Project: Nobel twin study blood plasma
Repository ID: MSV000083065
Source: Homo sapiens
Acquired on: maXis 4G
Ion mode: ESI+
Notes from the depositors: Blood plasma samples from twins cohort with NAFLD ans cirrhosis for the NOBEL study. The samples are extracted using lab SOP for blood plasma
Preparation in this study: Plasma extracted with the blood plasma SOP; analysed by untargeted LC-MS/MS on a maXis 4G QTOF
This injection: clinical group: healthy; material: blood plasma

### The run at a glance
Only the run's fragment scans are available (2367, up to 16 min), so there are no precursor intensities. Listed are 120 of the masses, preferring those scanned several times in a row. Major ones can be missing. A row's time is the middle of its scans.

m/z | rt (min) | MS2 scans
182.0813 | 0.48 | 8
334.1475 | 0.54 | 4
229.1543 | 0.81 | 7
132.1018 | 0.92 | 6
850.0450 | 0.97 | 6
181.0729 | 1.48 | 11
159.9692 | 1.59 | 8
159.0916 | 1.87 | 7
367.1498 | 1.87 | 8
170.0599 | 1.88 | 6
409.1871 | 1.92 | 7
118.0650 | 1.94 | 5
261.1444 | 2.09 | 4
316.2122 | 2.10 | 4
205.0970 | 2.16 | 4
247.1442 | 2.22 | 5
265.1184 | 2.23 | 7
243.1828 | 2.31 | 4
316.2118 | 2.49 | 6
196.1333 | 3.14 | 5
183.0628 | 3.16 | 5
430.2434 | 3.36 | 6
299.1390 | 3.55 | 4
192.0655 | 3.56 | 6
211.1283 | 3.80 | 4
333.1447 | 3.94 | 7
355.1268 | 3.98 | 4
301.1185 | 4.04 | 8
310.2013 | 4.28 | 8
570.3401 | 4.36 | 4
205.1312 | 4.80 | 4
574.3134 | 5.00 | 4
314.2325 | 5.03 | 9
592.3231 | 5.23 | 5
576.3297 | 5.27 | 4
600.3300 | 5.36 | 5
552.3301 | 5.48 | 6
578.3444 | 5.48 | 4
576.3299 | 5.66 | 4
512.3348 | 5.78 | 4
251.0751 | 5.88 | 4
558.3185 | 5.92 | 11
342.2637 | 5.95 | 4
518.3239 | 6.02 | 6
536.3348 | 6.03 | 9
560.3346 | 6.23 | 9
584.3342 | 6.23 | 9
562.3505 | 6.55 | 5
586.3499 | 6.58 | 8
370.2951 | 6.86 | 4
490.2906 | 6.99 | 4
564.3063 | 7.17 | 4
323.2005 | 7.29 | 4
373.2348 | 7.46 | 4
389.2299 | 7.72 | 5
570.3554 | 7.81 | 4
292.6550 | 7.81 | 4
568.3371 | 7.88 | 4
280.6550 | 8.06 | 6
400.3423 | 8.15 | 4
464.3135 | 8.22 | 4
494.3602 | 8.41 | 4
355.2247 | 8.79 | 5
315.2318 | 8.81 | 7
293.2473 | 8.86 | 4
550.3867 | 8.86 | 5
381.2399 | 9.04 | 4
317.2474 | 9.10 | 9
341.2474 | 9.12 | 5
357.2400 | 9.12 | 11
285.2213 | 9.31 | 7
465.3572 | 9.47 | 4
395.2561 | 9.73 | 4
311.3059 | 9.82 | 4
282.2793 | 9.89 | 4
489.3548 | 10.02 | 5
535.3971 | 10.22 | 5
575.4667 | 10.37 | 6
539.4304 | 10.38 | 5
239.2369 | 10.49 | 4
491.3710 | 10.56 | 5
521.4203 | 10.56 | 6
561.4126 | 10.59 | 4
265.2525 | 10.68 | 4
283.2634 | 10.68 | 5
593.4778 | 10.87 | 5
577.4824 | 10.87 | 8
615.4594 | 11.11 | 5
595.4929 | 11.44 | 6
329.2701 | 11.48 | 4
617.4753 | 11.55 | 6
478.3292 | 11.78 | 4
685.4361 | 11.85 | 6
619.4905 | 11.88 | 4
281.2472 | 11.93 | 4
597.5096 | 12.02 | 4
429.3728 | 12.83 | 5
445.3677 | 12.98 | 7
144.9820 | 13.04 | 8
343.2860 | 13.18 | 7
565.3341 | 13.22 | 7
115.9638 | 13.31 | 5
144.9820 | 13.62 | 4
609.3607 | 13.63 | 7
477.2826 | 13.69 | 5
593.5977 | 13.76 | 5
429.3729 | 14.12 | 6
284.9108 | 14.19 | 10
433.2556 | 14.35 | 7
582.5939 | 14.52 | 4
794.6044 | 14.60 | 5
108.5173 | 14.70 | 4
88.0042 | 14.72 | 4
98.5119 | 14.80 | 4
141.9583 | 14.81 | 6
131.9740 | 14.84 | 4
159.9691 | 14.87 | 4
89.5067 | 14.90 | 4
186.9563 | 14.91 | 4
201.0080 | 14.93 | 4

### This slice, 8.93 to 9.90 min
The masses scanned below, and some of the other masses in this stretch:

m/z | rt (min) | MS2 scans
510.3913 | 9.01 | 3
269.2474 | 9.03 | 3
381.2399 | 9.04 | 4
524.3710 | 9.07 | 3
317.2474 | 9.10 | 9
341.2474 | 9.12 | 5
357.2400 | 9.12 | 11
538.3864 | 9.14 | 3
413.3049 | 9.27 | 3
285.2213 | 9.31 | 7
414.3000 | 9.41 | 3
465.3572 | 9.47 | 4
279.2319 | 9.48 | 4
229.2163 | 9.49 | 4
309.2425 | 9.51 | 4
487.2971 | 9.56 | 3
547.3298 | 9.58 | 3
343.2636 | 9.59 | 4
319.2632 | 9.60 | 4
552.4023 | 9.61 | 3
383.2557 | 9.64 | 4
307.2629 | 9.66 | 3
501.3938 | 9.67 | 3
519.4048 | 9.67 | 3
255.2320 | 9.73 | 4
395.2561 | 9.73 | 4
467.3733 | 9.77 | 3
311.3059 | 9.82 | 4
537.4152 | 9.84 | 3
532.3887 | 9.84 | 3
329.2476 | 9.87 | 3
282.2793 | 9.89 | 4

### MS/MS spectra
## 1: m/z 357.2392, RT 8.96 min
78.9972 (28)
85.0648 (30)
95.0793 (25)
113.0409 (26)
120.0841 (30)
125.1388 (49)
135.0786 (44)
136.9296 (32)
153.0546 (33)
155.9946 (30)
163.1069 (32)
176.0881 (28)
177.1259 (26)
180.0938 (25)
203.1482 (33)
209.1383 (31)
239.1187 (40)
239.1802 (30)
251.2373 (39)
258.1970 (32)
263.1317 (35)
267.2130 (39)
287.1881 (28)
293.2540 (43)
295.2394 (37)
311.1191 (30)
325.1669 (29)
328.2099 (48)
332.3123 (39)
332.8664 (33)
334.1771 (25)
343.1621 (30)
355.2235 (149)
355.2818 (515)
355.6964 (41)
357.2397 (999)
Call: Ion formula C21H32F3O+; adduct and structure open. A better scan would help confirm this.

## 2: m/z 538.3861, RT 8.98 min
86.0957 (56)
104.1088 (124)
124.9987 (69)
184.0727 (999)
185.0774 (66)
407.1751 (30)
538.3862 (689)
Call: A weak lead: LPC 19:0, C27H56NO7P, [M+H]+. A better scan would help confirm this. Confidence 0.54.
Peak formulas, by exact mass: 538.3862 = precursor | 184.0727 = C5H15NO4P+ | 124.9987 = C2H6O4P+ | 86.0957 = C5H12N+

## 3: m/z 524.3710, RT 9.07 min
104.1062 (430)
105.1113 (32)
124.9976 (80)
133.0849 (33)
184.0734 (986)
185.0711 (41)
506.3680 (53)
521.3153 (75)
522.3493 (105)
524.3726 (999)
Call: Level 3: LPC 18:0 | C26H54NO7P | [M+H]+.
Peak formulas, by exact mass: 524.3726 = precursor | 184.0734 = C5H15NO4P+ | 104.1062 = C5H14NO+

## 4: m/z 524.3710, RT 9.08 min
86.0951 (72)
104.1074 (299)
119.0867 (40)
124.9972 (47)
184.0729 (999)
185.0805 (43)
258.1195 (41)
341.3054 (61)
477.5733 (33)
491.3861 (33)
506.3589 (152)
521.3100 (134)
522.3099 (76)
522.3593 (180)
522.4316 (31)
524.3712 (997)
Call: [M+H]+ of LPC 18:0, C26H54NO7P (rule-based lipid annotation).
Peak formulas, by exact mass: 524.3712 = precursor | 506.3589 = C26H53NO6P+ (loss of H2O) | 341.3054 = C21H41O3+ | 185.0805 = C9H13O4+ | 184.0729 = C5H15NO4P+ | 104.1074 = C5H14NO+

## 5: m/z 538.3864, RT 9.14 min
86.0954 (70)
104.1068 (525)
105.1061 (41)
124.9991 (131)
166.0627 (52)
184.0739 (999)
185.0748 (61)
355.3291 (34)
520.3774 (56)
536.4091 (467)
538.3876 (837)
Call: LPC 19:0, C27H56NO7P, [M+H]+; lysophosphatidylcholine by its class-specific fragments.
Peak formulas, by exact mass: 538.3876 = precursor | 184.0739 = C5H15NO4P+ | 166.0627 = C5H13NO3P+ | 124.9991 = C2H6O4P+ | 104.1068 = C5H14NO+ | 86.0954 = C5H12N+

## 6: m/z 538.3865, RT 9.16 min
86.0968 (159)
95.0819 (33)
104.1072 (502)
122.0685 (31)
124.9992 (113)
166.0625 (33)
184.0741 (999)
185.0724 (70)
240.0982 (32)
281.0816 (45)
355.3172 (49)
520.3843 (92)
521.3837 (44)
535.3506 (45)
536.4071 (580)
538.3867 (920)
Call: [M+H]+ of LPC 19:0, C27H56NO7P (rule-based lipid annotation). The spectrum gives chain length, not branching or attachment site.
Peak formulas, by exact mass: 538.3867 = precursor | 124.9992 = C2H6O4P+ | 104.1072 = C5H14NO+ | 86.0968 = C5H12N+

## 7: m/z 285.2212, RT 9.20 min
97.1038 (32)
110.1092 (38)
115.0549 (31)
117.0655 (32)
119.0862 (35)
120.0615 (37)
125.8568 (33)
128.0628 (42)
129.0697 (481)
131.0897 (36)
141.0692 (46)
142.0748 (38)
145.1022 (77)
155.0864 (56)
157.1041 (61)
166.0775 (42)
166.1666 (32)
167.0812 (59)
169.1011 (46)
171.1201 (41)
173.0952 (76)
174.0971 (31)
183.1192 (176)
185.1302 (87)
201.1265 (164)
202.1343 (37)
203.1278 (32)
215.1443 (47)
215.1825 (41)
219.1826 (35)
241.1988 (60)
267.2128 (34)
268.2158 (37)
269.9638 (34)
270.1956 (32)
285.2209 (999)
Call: Ion formula C20H29O+; adduct and structure open. Confidence 0.96.
Peak formulas, by exact mass: 285.2209 = precursor | 201.1265 = C14H17O+ (loss of C6H12) | 173.0952 = C12H13O+ | 169.1011 = C13H13+ | 141.0692 = C11H9+ | 129.0697 = C10H9+ | 119.0862 = C9H11+ | 115.0549 = C9H7+

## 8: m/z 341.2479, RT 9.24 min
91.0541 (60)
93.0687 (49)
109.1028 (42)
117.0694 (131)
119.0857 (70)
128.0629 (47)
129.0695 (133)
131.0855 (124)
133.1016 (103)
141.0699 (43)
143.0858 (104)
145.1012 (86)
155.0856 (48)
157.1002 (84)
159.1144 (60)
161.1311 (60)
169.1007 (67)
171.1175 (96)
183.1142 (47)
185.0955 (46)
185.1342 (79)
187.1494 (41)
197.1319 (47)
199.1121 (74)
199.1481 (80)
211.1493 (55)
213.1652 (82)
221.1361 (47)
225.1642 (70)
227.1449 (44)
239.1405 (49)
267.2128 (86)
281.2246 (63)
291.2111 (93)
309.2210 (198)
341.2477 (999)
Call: Ion formula C23H33O2+; adduct and structure open. Confidence 0.92.
Peak formulas, by exact mass: 341.2477 = precursor | 309.2210 = C22H29O+ (loss of CH4O) | 291.2111 = C22H27+ | 225.1642 = C17H21+ | 199.1481 = C15H19+ | 199.1121 = C14H15O+ | 197.1319 = C15H17+ | 185.0955 = C13H13O+ | 171.1175 = C13H15+ | 169.1007 = C13H13+ | 157.1002 = C12H13+ | 155.0856 = C12H11+ | 145.1012 = C11H13+ | 143.0858 = C11H11+ | 141.0699 = C11H9+ | 133.1016 = C10H13+ | 131.0855 = C10H11+ | 129.0695 = C10H9+ | 119.0857 = C9H11+ | 117.0694 = C9H9+ | 91.0541 = C7H7+

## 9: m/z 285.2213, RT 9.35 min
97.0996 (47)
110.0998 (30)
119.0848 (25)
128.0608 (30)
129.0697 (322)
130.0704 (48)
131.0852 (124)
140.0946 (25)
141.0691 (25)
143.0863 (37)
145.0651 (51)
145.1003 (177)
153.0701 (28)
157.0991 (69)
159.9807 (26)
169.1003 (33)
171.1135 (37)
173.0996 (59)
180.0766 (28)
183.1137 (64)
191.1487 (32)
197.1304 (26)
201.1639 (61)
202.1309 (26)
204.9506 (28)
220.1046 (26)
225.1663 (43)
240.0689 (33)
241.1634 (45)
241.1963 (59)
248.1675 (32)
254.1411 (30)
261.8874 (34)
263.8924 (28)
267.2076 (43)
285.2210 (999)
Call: Ion formula C20H29O+; adduct and structure open. Confidence 0.98.
Structure candidates for C20H28O [M+H]+, most likely first: Cc1ccc2c(c1)CCC1C2C(O)CC2(C)C(C)CCC12, p=0.05 | Cc1ccc2c(c1)CC(C)C1C2CCC2(C)C(O)CCC12, p=0.04 | Cc1ccc2c(c1)C(C)CC1C2CCC2(C)C(O)CCC12, p=0.03 | not listed, p=0.88
Peak formulas, by exact mass: 285.2210 = precursor | 201.1639 = C15H21+ (loss of C5H8O) | 169.1003 = C13H13+ | 153.0701 = C12H9+ | 145.1003 = C11H13+ | 145.0651 = C10H9O+ | 143.0863 = C11H11+ | 141.0691 = C11H9+ | 131.0852 = C10H11+ | 129.0697 = C10H9+ | 119.0848 = C9H11+

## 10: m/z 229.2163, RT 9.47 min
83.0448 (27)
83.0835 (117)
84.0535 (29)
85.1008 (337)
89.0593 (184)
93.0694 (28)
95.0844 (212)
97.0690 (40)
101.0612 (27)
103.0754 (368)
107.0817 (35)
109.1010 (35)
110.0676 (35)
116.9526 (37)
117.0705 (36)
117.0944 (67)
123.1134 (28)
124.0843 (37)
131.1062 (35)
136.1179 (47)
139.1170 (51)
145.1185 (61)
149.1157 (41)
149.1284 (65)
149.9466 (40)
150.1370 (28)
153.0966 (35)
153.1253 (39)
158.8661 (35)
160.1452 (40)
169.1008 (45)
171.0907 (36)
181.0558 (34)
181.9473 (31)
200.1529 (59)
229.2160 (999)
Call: Ion formula C14H29O2+; adduct and structure open. Confidence 1.00.
Structure candidates for C14H28O2 [M+H]+, most likely first: Ethyl dodecanoate, CCCCCCCCCCCC(=O)OCC, p=0.34 | Methyl tridecanoate, CCCCCCCCCCCCC(=O)OC, p=0.06 | Dodecyl acetate, CCCCCCCCCCCCOC(C)=O, p=0.03 | not listed, p=0.57
Peak formulas, by exact mass: 229.2160 = precursor | 131.1062 = C7H15O2+ (loss of C7H14) | 109.1010 = C8H13+ | 103.0754 = C5H11O2+ | 95.0844 = C7H11+ | 93.0694 = C7H9+ | 85.1008 = C6H13+

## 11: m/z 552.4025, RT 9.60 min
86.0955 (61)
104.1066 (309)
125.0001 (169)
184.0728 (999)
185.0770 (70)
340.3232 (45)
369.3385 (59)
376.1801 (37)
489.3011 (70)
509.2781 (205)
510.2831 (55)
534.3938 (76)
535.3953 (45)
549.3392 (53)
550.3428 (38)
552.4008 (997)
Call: lysophosphatidylcholine; LPC 20:0; C28H58NO7P; [M+H]+.
Peak formulas, by exact mass: 552.4008 = precursor | 184.0728 = C5H15NO4P+ | 125.0001 = C2H6O4P+ | 104.1066 = C5H14NO+ | 86.0955 = C5H12N+

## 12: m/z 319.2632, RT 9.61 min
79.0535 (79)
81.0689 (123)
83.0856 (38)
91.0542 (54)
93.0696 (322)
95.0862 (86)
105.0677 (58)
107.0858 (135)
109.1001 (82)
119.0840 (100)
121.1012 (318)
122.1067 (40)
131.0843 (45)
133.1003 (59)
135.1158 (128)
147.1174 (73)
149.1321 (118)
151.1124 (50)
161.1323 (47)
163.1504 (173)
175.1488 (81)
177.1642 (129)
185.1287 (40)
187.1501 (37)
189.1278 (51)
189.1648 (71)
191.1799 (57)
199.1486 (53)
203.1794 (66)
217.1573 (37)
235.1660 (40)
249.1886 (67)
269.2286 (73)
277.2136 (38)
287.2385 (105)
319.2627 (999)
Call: Ion formula C21H35O2+; adduct and structure open. Confidence 1.00.
Peak formulas, by exact mass: 319.2627 = precursor | 203.1794 = C15H23+ | 191.1799 = C14H23+ | 189.1278 = C13H17O+ | 177.1642 = C13H21+ | 175.1488 = C13H19+ | 161.1323 = C12H17+ | 151.1124 = C10H15O+ | 149.1321 = C11H17+ | 147.1174 = C11H15+ | 135.1158 = C10H15+ | 133.1003 = C10H13+ | 121.1012 = C9H13+ | 109.1001 = C8H13+ | 107.0858 = C8H11+ | 95.0862 = C7H11+ | 93.0696 = C7H9+ | 91.0542 = C7H7+ | 83.0856 = C6H11+ | 81.0689 = C6H9+ | 79.0535 = C6H7+

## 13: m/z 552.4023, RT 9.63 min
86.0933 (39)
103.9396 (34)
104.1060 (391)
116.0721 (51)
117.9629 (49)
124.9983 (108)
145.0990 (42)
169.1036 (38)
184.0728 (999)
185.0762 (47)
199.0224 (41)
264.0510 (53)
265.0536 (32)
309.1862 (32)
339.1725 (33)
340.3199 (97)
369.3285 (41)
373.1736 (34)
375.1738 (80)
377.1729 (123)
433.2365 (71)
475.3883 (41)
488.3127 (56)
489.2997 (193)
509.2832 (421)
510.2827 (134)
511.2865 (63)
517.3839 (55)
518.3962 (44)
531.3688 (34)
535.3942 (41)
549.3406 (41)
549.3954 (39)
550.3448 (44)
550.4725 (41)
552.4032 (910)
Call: [M+H]+ of LPC 20:0, C28H58NO7P (rule-based lipid annotation).
Peak formulas, by exact mass: 552.4032 = precursor | 340.3199 = C21H42NO2+ | 184.0728 = C5H15NO4P+ | 104.1060 = C5H14NO+

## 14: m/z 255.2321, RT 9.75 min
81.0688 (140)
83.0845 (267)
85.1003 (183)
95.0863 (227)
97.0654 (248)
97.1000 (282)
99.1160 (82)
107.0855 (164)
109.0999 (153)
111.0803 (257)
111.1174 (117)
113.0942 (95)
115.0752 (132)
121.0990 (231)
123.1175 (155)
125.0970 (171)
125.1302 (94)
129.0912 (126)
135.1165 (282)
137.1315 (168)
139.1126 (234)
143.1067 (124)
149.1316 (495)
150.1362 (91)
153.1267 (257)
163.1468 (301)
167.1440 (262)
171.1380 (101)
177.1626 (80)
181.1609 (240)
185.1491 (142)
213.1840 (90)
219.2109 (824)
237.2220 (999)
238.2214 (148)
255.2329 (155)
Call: Ion formula C16H31O2+; adduct and structure open. Confidence 1.00.
Peak formulas, by exact mass: 255.2329 = precursor | 237.2220 = C16H29O+ (loss of H2O) | 219.2109 = C16H27+ (loss of 2 H2O) | 213.1840 = C13H25O2+ (loss of C3H6) | 177.1626 = C13H21+ | 171.1380 = C10H19O2+ (loss of C6H12) | 153.1267 = C10H17O+ | 143.1067 = C8H15O2+ | 137.1315 = C10H17+ | 135.1165 = C10H15+ | 129.0912 = C7H13O2+ | 123.1175 = C9H15+ | 115.0752 = C6H11O2+ | 111.1174 = C8H15+ | 111.0803 = C7H11O+ | 107.0855 = C8H11+ | 99.1160 = C7H15+ | 97.0654 = C6H9O+ | 95.0863 = C7H11+ | 85.1003 = C6H13+ | 83.0845 = C6H11+ | 81.0688 = C6H9+

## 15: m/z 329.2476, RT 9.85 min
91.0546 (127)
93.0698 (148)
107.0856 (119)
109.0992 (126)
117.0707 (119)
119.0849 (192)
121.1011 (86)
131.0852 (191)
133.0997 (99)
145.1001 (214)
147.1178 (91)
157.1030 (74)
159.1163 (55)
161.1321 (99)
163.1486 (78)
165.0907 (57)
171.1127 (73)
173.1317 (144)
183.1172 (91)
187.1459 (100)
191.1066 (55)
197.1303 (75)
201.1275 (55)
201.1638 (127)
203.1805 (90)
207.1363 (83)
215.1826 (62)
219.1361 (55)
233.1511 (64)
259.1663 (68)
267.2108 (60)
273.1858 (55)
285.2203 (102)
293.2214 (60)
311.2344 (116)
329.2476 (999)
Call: Ion formula C22H33O2+; adduct and structure open. Confidence 1.00.
Peak formulas, by exact mass: 329.2476 = precursor | 285.2203 = C20H29O+ (loss of C2H4O) | 267.2108 = C20H27+ (loss of C2H6O2) | 201.1638 = C15H21+ | 201.1275 = C14H17O+ | 191.1066 = C12H15O2+ | 183.1172 = C14H15+ | 173.1317 = C13H17+ | 165.0907 = C10H13O2+ | 163.1486 = C12H19+ | 161.1321 = C12H17+ | 159.1163 = C12H15+ | 145.1001 = C11H13+ | 131.0852 = C10H11+ | 121.1011 = C9H13+ | 119.0849 = C9H11+ | 117.0707 = C9H9+ | 107.0856 = C8H11+ | 93.0698 = C7H9+ | 91.0546 = C7H7+

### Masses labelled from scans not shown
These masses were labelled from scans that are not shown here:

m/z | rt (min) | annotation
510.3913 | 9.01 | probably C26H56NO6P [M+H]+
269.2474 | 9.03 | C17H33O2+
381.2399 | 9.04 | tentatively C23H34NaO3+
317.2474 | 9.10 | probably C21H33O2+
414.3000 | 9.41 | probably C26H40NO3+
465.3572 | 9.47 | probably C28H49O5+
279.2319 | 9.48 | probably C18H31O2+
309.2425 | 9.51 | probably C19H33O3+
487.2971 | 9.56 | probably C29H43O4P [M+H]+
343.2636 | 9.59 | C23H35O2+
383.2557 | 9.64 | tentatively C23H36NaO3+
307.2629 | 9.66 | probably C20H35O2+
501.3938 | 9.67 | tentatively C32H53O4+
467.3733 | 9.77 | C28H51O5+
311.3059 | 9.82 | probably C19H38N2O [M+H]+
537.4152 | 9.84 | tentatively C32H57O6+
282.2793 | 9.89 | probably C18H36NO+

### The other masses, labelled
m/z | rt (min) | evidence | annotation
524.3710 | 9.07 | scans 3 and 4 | LPC 18:0, C26H54NO7P [M+H]+
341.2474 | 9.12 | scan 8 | C23H33O2+
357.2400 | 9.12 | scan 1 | probably C21H32F3O+
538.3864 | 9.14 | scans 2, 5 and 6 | LPC 19:0, C27H56NO7P [M+H]+
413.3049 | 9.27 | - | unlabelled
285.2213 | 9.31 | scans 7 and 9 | C20H29O+
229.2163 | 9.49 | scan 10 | C14H29O2+
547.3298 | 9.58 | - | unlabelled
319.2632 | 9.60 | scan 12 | C21H35O2+
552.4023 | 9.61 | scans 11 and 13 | LPC 20:0, C28H58NO7P [M+H]+
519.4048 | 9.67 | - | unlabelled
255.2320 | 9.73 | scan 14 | C16H31O2+
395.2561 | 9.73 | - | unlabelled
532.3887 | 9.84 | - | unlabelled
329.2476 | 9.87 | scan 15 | C22H33O2+